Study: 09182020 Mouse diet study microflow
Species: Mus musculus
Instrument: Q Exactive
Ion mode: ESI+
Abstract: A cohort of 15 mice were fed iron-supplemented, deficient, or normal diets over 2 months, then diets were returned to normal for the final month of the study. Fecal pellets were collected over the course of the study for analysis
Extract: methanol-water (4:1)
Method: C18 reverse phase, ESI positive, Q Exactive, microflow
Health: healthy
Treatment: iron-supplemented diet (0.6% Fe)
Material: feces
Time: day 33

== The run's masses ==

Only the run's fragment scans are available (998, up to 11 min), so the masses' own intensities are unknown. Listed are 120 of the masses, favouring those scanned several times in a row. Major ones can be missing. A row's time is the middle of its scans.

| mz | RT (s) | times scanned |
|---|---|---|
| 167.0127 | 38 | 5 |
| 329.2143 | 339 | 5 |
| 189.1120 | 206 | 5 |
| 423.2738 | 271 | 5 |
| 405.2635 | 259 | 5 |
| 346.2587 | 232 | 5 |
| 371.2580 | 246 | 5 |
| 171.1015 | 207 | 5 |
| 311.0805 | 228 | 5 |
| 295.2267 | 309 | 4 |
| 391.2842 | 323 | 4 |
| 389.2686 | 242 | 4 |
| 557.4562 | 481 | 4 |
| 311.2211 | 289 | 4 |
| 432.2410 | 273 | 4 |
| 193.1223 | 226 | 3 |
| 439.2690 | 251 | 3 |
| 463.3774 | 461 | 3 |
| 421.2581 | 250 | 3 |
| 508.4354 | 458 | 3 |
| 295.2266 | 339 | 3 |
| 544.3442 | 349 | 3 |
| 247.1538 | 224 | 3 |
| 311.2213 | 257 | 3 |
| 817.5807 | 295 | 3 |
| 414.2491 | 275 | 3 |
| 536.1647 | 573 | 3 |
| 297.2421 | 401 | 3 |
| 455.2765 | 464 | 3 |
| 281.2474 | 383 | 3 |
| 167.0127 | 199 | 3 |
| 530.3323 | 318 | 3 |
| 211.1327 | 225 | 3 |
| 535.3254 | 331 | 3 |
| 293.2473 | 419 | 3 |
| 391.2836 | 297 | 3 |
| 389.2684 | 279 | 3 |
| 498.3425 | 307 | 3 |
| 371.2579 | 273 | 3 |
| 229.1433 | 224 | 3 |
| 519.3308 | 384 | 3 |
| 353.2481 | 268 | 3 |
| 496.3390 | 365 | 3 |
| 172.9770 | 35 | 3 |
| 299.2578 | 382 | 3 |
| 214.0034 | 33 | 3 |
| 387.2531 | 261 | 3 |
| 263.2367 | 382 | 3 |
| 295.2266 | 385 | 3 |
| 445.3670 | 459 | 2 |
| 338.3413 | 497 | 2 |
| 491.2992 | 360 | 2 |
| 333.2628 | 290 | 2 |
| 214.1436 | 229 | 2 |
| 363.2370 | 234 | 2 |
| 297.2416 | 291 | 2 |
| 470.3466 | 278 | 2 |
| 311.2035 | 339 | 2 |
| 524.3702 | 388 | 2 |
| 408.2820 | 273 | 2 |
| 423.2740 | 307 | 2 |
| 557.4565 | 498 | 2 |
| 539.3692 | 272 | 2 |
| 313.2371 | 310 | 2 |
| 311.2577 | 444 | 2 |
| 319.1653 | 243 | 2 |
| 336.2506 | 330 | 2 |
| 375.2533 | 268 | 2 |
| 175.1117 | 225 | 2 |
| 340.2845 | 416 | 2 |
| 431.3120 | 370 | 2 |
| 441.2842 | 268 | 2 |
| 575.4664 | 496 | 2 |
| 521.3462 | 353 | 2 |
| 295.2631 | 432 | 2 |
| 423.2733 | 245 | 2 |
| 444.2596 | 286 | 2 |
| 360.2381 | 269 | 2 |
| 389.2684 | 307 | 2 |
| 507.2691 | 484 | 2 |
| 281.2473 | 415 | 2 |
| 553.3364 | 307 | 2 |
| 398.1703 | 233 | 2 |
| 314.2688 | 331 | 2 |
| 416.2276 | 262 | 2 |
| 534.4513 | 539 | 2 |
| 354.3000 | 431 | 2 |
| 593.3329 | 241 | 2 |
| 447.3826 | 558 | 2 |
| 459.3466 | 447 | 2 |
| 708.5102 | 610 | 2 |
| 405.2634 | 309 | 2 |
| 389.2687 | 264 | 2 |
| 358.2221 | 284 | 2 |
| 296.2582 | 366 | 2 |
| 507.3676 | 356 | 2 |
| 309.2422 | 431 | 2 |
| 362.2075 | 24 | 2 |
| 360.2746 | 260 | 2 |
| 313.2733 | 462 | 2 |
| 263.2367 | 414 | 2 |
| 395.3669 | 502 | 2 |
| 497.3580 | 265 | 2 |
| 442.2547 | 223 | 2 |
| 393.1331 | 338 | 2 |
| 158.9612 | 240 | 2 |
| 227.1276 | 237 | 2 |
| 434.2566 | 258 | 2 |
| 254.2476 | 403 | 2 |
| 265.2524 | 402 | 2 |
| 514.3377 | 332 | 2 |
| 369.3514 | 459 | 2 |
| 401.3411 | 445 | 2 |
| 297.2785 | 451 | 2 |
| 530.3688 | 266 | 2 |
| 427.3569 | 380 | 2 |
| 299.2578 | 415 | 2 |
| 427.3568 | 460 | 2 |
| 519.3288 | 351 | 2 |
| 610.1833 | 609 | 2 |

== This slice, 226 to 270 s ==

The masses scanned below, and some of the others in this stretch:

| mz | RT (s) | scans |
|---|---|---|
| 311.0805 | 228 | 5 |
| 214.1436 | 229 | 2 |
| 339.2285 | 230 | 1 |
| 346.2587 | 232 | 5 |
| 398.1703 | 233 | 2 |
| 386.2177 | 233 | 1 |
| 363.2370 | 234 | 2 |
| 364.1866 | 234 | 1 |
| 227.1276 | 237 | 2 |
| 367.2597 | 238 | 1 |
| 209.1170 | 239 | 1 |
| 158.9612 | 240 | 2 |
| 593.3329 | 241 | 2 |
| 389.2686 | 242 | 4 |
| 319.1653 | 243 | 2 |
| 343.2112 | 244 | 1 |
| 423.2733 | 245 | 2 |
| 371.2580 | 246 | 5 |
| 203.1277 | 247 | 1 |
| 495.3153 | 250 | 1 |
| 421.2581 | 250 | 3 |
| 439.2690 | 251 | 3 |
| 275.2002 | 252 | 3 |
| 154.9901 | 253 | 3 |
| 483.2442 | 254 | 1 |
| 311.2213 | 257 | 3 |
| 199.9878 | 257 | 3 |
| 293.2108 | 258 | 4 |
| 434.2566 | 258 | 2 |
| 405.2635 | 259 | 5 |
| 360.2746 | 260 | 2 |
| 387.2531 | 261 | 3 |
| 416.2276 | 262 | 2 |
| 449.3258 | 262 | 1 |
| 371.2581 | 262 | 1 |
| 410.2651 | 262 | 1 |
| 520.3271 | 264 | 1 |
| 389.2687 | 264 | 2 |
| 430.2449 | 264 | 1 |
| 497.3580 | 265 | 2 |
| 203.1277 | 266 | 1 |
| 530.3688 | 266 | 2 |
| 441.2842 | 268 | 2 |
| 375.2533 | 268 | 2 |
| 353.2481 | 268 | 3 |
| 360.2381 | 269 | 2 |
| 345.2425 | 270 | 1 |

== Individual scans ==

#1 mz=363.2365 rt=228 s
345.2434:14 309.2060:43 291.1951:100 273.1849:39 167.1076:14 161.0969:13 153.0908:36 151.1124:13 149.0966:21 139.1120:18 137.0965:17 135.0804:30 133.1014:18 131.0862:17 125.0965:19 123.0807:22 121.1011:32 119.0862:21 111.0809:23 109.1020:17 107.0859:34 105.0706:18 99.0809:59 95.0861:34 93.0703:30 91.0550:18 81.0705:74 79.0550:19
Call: C18H35O7+; most likely C18H34O7 as [M+H]+. No structure assigned. Estimated probability 0.97.
Fragment ions:
  309.2060: C18H29O4+
  291.1951: C18H27O3+
  273.1849: C18H25O2+
  167.1076: C10H15O2+
  161.0969: C11H13O+
  153.0908: C9H13O2+
  151.1124: C10H15O+
  149.0966: C10H13O+
  139.1120: C9H15O+
  137.0965: C9H13O+
  135.0804: C9H11O+
  131.0862: C10H11+
  125.0965: C8H13O+
  123.0807: C8H11O+
  119.0862: C9H11+
  111.0809: C7H11O+
  109.1020: C8H13+
  107.0859: C8H11+
  105.0706: C8H9+
  99.0809: C6H11O+
  95.0861: C7H11+
  93.0703: C7H9+
  91.0550: C7H7+
  81.0705: C6H9+
  79.0550: C6H7+

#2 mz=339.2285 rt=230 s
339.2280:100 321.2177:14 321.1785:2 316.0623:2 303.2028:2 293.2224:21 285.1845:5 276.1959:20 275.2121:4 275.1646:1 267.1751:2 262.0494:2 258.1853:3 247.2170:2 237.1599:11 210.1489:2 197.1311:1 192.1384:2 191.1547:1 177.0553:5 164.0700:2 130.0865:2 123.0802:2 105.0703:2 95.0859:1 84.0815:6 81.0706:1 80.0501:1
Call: Ion formula C18H31N2O4+; adduct and structure open. Estimated probability 0.97.
Fragment ions:
  339.2280: C18H31N2O4+ precursor
  321.2177: C18H29N2O3+
  293.2224: C17H29N2O2+
  276.1959: C17H26NO2+
  275.2121: C17H27N2O+
  275.1646: C17H23O3+
  258.1853: C17H24NO+
  247.2170: C16H27N2+
  237.1599: C13H21N2O2+
  210.1489: C12H20NO2+
  192.1384: C12H18NO+
  191.1547: C12H19N2+
  177.0553: C10H9O3+
  164.0700: C9H10NO2+
  130.0865: C6H12NO2+
  123.0802: C8H11O+
  105.0703: C8H9+
  95.0859: C7H11+
  84.0815: C5H10N+
  81.0706: C6H9+
  80.0501: C5H6N+

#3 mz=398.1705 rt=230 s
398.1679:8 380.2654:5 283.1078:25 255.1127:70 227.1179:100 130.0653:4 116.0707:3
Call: C21H24N3O5+; most likely C21H23N3O5 as [M+H]+. No structure assigned. Estimated probability 0.95. Likely class: Carboxylic acids and derivatives.
Fragment ions:
  398.1679: C21H24N3O5+ precursor
  283.1078: C16H15N2O3+
  255.1127: C15H15N2O2+
  227.1179: C14H15N2O+

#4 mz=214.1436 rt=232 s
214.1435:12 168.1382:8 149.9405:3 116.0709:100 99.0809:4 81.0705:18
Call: Ion formula C11H20NO3+; adduct and structure open. Estimated probability 1.00. Likely class: Carboxylic acids and derivatives.
Fragment ions:
  214.1435: C11H20NO3+ precursor
  168.1382: C10H18NO+
  116.0709: C5H10NO2+
  99.0809: C6H11O+
  81.0705: C6H9+

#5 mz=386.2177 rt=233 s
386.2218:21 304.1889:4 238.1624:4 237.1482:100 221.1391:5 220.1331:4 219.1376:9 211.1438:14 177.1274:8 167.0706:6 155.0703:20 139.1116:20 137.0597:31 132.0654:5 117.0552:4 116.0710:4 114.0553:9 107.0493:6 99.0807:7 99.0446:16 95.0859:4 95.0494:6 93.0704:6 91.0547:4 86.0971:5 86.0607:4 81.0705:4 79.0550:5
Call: Ion formula C19H32NO7+; adduct and structure open. Estimated probability 0.97.
Fragment ions:
  386.2218: C19H32NO7+ precursor
  237.1482: C14H21O3+
  221.1391: C10H21O5+
  220.1331: C13H18NO2+
  219.1376: C14H19O2+
  177.1274: C12H17O+
  167.0706: C9H11O3+
  155.0703: C8H11O3+
  139.1116: C9H15O+
  137.0597: C8H9O2+
  132.0654: C5H10NO3+
  116.0710: C5H10NO2+
  114.0553: C5H8NO2+
  107.0493: C7H7O+
  99.0807: C6H11O+
  99.0446: C5H7O2+
  95.0494: C6H7O+
  93.0704: C7H9+
  86.0971: C5H12N+
  86.0607: C4H8NO+
  79.0550: C6H7+

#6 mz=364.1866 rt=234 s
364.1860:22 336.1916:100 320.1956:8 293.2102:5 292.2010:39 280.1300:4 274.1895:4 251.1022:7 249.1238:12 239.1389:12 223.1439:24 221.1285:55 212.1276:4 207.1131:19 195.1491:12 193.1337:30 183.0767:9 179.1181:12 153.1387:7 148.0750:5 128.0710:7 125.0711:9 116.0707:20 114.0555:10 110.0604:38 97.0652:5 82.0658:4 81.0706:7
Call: Ion formula C18H26N3O5+; adduct and structure open. Estimated probability 0.92.
Fragment ions:
  364.1860: C18H26N3O5+ precursor
  336.1916: C17H26N3O4+
  251.1022: C12H15N2O4+
  249.1238: C13H17N2O3+
  239.1389: C12H19N2O3+
  223.1439: C12H19N2O2+
  221.1285: C12H17N2O2+
  207.1131: C11H15N2O2+
  195.1491: C11H19N2O+
  193.1337: C11H17N2O+
  183.0767: C8H11N2O3+
  179.1181: C10H15N2O+
  153.1387: C9H17N2+
  128.0710: C6H10NO2+
  125.0711: C6H9N2O+
  116.0707: C5H10NO2+
  114.0555: C5H8NO2+
  110.0604: C6H8NO+
  97.0652: C6H9O+
  82.0658: C5H8N+
  81.0706: C6H9+

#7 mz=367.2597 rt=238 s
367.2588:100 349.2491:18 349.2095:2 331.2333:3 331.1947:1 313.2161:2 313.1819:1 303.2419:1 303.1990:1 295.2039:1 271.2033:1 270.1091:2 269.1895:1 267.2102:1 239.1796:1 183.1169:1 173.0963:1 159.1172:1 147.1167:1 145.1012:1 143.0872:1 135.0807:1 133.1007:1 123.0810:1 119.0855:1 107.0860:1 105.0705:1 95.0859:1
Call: [M+H]+ of C20H34N2O4; best candidate, uncertain: CCCCCCC1CCC2(NC(=O)NC2=O)C1CCCCCCC(=O)O. Estimated probability 0.51.
Fragment ions:
  367.2588: C20H35N2O4+ precursor
  349.2491: C20H33N2O3+
  145.1012: C11H13+
  107.0860: C8H11+
  95.0859: C7H11+
Ranked candidates for C20H34N2O4 [M+H]+:
  CCCCCCC1CCC2(NC(=O)NC2=O)C1CCCCCCC(=O)O, p=0.51
  not listed, p=0.49

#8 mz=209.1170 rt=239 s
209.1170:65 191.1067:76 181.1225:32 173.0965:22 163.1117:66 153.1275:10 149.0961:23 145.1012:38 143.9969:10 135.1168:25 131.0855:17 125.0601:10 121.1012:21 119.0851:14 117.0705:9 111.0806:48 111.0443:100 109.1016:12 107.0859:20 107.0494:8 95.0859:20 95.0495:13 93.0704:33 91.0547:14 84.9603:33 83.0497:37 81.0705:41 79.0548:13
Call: Ion formula C12H17O3+; adduct and structure open. Estimated probability 1.00.
Fragment ions:
  209.1170: C12H17O3+ precursor
  191.1067: C12H15O2+
  181.1225: C11H17O2+
  173.0965: C12H13O+
  163.1117: C11H15O+
  153.1275: C10H17O+
  149.0961: C10H13O+
  145.1012: C11H13+
  131.0855: C10H11+
  125.0601: C7H9O2+
  119.0851: C9H11+
  117.0705: C9H9+
  111.0806: C7H11O+
  111.0443: C6H7O2+
  109.1016: C8H13+
  107.0859: C8H11+
  107.0494: C7H7O+
  95.0859: C7H11+
  95.0495: C6H7O+
  93.0704: C7H9+
  91.0547: C7H7+
  83.0497: C5H7O+
  81.0705: C6H9+
  79.0548: C6H7+

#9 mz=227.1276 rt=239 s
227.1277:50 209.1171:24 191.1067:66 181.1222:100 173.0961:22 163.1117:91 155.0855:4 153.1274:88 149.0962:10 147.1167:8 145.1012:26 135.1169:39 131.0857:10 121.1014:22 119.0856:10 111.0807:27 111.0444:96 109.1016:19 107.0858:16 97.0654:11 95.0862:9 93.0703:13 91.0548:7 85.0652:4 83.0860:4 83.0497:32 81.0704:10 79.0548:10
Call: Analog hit: 4-Oxododecanedioic acid | O=C(O)CCCCCCCC(=O)CCC(=O)O | [M+H]+ | delta -18.0106 | -H2O. Ion formula C12H19O4+. Treat the relationship as a lead only.
Fragment ions:
  227.1277: C12H19O4+ precursor
  209.1171: C12H17O3+
  191.1067: C12H15O2+
  181.1222: C11H17O2+
  173.0961: C12H13O+
  163.1117: C11H15O+
  153.1274: C10H17O+
  149.0962: C10H13O+
  145.1012: C11H13+
  131.0857: C10H11+
  119.0856: C9H11+
  111.0807: C7H11O+
  111.0444: C6H7O2+
  107.0858: C8H11+
  95.0862: C7H11+
  93.0703: C7H9+
  91.0548: C7H7+
  83.0497: C5H7O+
  81.0704: C6H9+

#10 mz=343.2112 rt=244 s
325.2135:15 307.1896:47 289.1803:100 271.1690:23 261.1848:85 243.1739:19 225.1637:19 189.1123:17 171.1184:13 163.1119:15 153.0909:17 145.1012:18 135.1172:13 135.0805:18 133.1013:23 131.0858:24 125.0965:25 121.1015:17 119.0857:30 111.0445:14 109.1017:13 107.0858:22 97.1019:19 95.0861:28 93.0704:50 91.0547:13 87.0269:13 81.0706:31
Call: C18H31O6+; most likely C18H30O6 as [M+H]+. No structure assigned. Estimated probability 0.94.
Fragment ions:
  289.1803: C18H25O3+
  271.1690: C18H23O2+
  261.1848: C17H25O2+
  243.1739: C17H23O+
  225.1637: C17H21+
  189.1123: C9H17O4+
  163.1119: C11H15O+
  153.0909: C9H13O2+
  145.1012: C11H13+
  135.0805: C9H11O+
  131.0858: C10H11+
  125.0965: C8H13O+
  119.0857: C9H11+
  111.0445: C6H7O2+
  109.1017: C8H13+
  107.0858: C8H11+
  97.1019: C7H13+
  95.0861: C7H11+
  93.0704: C7H9+
  91.0547: C7H7+
  81.0706: C6H9+

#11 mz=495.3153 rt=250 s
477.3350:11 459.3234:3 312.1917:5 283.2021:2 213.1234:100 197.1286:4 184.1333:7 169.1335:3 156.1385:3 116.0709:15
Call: Best ion formula, uncertain: C25H43N4O6+. Estimated probability 0.67.
Fragment ions:
  312.1917: C15H26N3O4+
  213.1234: C10H17N2O3+
  184.1333: C10H18NO2+
  116.0709: C5H10NO2+

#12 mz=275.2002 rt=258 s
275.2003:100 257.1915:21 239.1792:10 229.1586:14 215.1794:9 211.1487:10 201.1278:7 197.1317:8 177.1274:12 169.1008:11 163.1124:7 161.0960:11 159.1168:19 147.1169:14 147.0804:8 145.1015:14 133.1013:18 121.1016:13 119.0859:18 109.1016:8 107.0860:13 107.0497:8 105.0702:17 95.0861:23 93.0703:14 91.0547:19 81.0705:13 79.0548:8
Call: Ion formula C18H27O2+; adduct and structure open. May be an in-source fragment. Estimated probability 1.00.
Fragment ions:
  275.2003: C18H27O2+ precursor
  257.1915: C18H25O+
  239.1792: C18H23+
  229.1586: C16H21O+
  215.1794: C16H23+
  211.1487: C16H19+
  201.1278: C14H17O+
  177.1274: C12H17O+
  163.1124: C11H15O+
  161.0960: C11H13O+
  159.1168: C12H15+
  147.0804: C10H11O+
  145.1015: C11H13+
  119.0859: C9H11+
  109.1016: C8H13+
  107.0860: C8H11+
  107.0497: C7H7O+
  105.0702: C8H9+
  95.0861: C7H11+
  93.0703: C7H9+
  91.0547: C7H7+
  81.0705: C6H9+
  79.0548: C6H7+

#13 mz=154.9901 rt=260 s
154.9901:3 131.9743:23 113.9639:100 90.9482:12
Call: Reads as inorganic or metal-containing ion. Estimated probability 0.80.

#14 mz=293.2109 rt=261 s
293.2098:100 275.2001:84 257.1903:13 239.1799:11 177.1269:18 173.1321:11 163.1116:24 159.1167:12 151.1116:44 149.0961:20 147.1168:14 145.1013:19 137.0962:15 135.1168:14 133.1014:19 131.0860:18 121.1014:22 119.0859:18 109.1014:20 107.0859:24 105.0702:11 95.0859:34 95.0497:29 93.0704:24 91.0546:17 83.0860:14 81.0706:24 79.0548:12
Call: Mass differences fit H2O to 275.2001, 2 H2O to 257.1903, 3 H2O to 239.1799. Formula candidates: C18H29O3+ 0.96. Under C18H29O3+: peaks explained: 275.2001 C18H27O2+, 257.1903 C18H25O+, 239.1799 C18H23+, 177.1269 C12H17O+, 173.1321 C13H17+, 163.1116 C11H15O+, 159.1167 C12H15+, 151.1116 C10H15O+, 149.0961 C10H13O+, 145.1013 C11H13+, 137.0962 C9H13O+, 131.0860 C10H11+, 119.0859 C9H11+, 109.1014 C8H13+, 107.0859 C8H11+, 105.0702 C8H9+, 95.0859 C7H11+, 95.0497 C6H7O+, 93.0704 C7H9+, 91.0546 C7H7+, 83.0860 C6H11+, 81.0706 C6H9+, 79.0548 C6H7+.

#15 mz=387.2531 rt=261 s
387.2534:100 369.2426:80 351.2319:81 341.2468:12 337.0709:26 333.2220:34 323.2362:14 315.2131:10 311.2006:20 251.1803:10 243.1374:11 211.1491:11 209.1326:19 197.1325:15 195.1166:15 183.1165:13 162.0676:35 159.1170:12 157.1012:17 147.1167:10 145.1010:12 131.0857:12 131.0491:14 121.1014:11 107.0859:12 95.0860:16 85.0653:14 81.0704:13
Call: Ion formula C24H35O4+; adduct and structure open. Estimated probability 1.00. Likely class: Steroids and steroid derivatives.
Fragment ions:
  387.2534: C24H35O4+ precursor
  369.2426: C24H33O3+
  351.2319: C24H31O2+
  333.2220: C24H29O+
  311.2006: C21H27O2+
  251.1803: C19H23+
  211.1491: C16H19+
  209.1326: C16H17+
  197.1325: C15H17+
  195.1166: C15H15+
  183.1165: C14H15+
  162.0676: C10H10O2+•
  159.1170: C12H15+
  157.1012: C12H13+
  145.1010: C11H13+
  131.0857: C10H11+
  131.0491: C9H7O+
  107.0859: C8H11+
  95.0860: C7H11+
  85.0653: C5H9O+
  81.0704: C6H9+

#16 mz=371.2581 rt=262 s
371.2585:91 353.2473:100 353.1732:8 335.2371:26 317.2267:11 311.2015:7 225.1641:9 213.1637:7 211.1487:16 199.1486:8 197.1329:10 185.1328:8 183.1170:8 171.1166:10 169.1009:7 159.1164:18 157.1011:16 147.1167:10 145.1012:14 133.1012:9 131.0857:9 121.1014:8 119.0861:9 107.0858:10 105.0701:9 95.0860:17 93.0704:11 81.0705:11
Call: Ion formula C24H35O3+; adduct and structure open. Estimated probability 1.00. Likely class: Steroids and steroid derivatives.
Fragment ions:
  371.2585: C24H35O3+ precursor
  353.2473: C24H33O2+
  335.2371: C24H31O+
  317.2267: C24H29+
  311.2015: C21H27O2+
  225.1641: C17H21+
  213.1637: C16H21+
  211.1487: C16H19+
  199.1486: C15H19+
  197.1329: C15H17+
  185.1328: C14H17+
  183.1170: C14H15+
  171.1166: C13H15+
  169.1009: C13H13+
  159.1164: C12H15+
  157.1011: C12H13+
  145.1012: C11H13+
  131.0857: C10H11+
  119.0861: C9H11+
  107.0858: C8H11+
  105.0701: C8H9+
  95.0860: C7H11+
  93.0704: C7H9+
  81.0705: C6H9+

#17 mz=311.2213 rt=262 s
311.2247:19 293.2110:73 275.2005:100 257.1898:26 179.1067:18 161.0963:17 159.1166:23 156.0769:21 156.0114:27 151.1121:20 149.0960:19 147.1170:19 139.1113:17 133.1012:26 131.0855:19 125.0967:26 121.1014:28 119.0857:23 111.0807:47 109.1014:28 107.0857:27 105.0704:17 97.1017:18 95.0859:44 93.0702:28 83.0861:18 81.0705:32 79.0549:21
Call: Ion formula C18H31O4+; adduct and structure open. Estimated probability 1.00. Likely class: Fatty Acyls.
Fragment ions:
  311.2247: C18H31O4+ precursor
  293.2110: C18H29O3+
  275.2005: C18H27O2+
  257.1898: C18H25O+
  179.1067: C11H15O2+
  161.0963: C11H13O+
  159.1166: C12H15+
  151.1121: C10H15O+
  149.0960: C10H13O+
  139.1113: C9H15O+
  131.0855: C10H11+
  125.0967: C8H13O+
  119.0857: C9H11+
  111.0807: C7H11O+
  109.1014: C8H13+
  107.0857: C8H11+
  105.0704: C8H9+
  97.1017: C7H13+
  95.0859: C7H11+
  93.0702: C7H9+
  83.0861: C6H11+
  81.0705: C6H9+
  79.0549: C6H7+

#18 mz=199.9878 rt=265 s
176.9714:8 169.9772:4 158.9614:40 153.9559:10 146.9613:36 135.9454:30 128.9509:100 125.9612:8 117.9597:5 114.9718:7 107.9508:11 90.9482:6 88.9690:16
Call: Reads as inorganic or metal-containing ion. Estimated probability 0.80.

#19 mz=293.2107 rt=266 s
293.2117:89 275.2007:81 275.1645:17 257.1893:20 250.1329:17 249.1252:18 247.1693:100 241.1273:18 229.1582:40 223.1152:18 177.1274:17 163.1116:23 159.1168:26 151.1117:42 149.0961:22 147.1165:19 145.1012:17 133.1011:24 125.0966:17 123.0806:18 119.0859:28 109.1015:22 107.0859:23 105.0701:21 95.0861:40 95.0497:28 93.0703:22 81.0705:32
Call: Ion formula C18H29O3+; adduct and structure open. Estimated probability 1.00.
Fragment ions:
  293.2117: C18H29O3+ precursor
  275.2007: C18H27O2+
  247.1693: C16H23O2+
  229.1582: C16H21O+
  177.1274: C12H17O+
  163.1116: C11H15O+
  159.1168: C12H15+
  151.1117: C10H15O+
  149.0961: C10H13O+
  145.1012: C11H13+
  125.0966: C8H13O+
  123.0806: C8H11O+
  119.0859: C9H11+
  109.1015: C8H13+
  107.0859: C8H11+
  105.0701: C8H9+
  95.0861: C7H11+
  95.0497: C6H7O+
  93.0703: C7H9+
  81.0705: C6H9+

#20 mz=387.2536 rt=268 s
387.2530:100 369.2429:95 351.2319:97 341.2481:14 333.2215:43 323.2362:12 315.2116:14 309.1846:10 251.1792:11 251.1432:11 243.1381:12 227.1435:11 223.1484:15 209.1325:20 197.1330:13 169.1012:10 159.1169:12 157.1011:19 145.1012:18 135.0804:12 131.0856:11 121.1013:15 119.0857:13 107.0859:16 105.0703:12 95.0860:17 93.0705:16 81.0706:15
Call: Ion formula C24H35O4+; adduct and structure open. Estimated probability 1.00. Likely class: Steroids and steroid derivatives.
Fragment ions:
  387.2530: C24H35O4+ precursor
  369.2429: C24H33O3+
  351.2319: C24H31O2+
  341.2481: C23H33O2+
  333.2215: C24H29O+
  315.2116: C24H27+
  309.1846: C21H25O2+
  251.1792: C19H23+
  243.1381: C16H19O2+
  227.1435: C16H19O+
  223.1484: C17H19+
  209.1325: C16H17+
  197.1330: C15H17+
  169.1012: C13H13+
  159.1169: C12H15+
  157.1011: C12H13+
  145.1012: C11H13+
  135.0804: C9H11O+
  131.0856: C10H11+
  119.0857: C9H11+
  107.0859: C8H11+
  105.0703: C8H9+
  95.0860: C7H11+
  93.0705: C7H9+
  81.0706: C6H9+

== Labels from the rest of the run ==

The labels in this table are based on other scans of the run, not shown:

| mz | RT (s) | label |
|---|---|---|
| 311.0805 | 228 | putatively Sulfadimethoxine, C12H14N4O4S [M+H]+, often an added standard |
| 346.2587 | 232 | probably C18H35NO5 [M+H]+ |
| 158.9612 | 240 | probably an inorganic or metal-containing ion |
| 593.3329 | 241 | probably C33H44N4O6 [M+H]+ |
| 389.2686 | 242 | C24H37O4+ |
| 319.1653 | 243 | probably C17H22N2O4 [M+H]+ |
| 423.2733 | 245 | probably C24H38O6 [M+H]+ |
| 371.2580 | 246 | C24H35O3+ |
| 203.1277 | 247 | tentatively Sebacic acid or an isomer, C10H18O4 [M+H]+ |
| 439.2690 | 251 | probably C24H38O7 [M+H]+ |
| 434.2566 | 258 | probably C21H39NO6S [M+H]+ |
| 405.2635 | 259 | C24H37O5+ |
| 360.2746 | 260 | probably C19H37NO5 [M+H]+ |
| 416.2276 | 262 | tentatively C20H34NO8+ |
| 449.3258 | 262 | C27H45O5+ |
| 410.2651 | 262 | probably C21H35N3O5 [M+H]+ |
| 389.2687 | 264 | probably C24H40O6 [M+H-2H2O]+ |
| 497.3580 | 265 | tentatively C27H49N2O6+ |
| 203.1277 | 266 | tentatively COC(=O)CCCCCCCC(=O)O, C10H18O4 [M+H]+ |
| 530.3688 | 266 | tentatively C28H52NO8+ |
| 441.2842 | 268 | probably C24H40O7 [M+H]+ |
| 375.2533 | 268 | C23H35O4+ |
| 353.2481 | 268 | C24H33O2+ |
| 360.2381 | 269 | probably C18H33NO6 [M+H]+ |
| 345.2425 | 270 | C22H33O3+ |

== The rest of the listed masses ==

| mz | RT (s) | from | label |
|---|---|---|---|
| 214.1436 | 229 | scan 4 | C11H20NO3+ |
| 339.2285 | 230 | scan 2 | C18H31N2O4+ |
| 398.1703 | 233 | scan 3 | probably C21H23N3O5 [M+H]+ |
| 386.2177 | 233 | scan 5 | C19H32NO7+ |
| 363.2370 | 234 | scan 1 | probably C18H34O7 [M+H]+ |
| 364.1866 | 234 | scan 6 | C18H26N3O5+ |
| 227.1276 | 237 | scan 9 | C12H19O4+ |
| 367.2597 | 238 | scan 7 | tentatively CCCCCCC1CCC2(NC(=O)NC2=O)C1CCCCCCC(=O)O, C20H34N2O4 [M+H]+ |
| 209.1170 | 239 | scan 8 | C12H17O3+ |
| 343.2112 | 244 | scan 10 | probably C18H30O6 [M+H]+ |
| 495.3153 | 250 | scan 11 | tentatively C25H43N4O6+ |
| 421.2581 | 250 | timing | probably [M+H-H2O]+ of the molecule that gives 439.2690 (C24H38O7) |
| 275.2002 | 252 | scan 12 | C18H27O2+ |
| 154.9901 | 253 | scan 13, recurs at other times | probably an inorganic or metal-containing ion (perhaps background, or a peak's tail) |
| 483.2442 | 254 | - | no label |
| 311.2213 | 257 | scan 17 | C18H31O4+ |
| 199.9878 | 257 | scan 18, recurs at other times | probably an inorganic or metal-containing ion (perhaps background, or a peak's tail) |
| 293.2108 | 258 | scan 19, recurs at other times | C18H29O3+ (perhaps background, or a peak's tail) |
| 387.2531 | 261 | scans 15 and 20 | C24H35O4+ |
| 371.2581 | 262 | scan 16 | C24H35O3+ |
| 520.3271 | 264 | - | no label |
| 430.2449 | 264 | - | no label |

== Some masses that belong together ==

- At 251 s, 2 masses probably come from one molecule, C24H38O7: 439.2690 [M+H]+ and 421.2581 [M+H-H2O]+.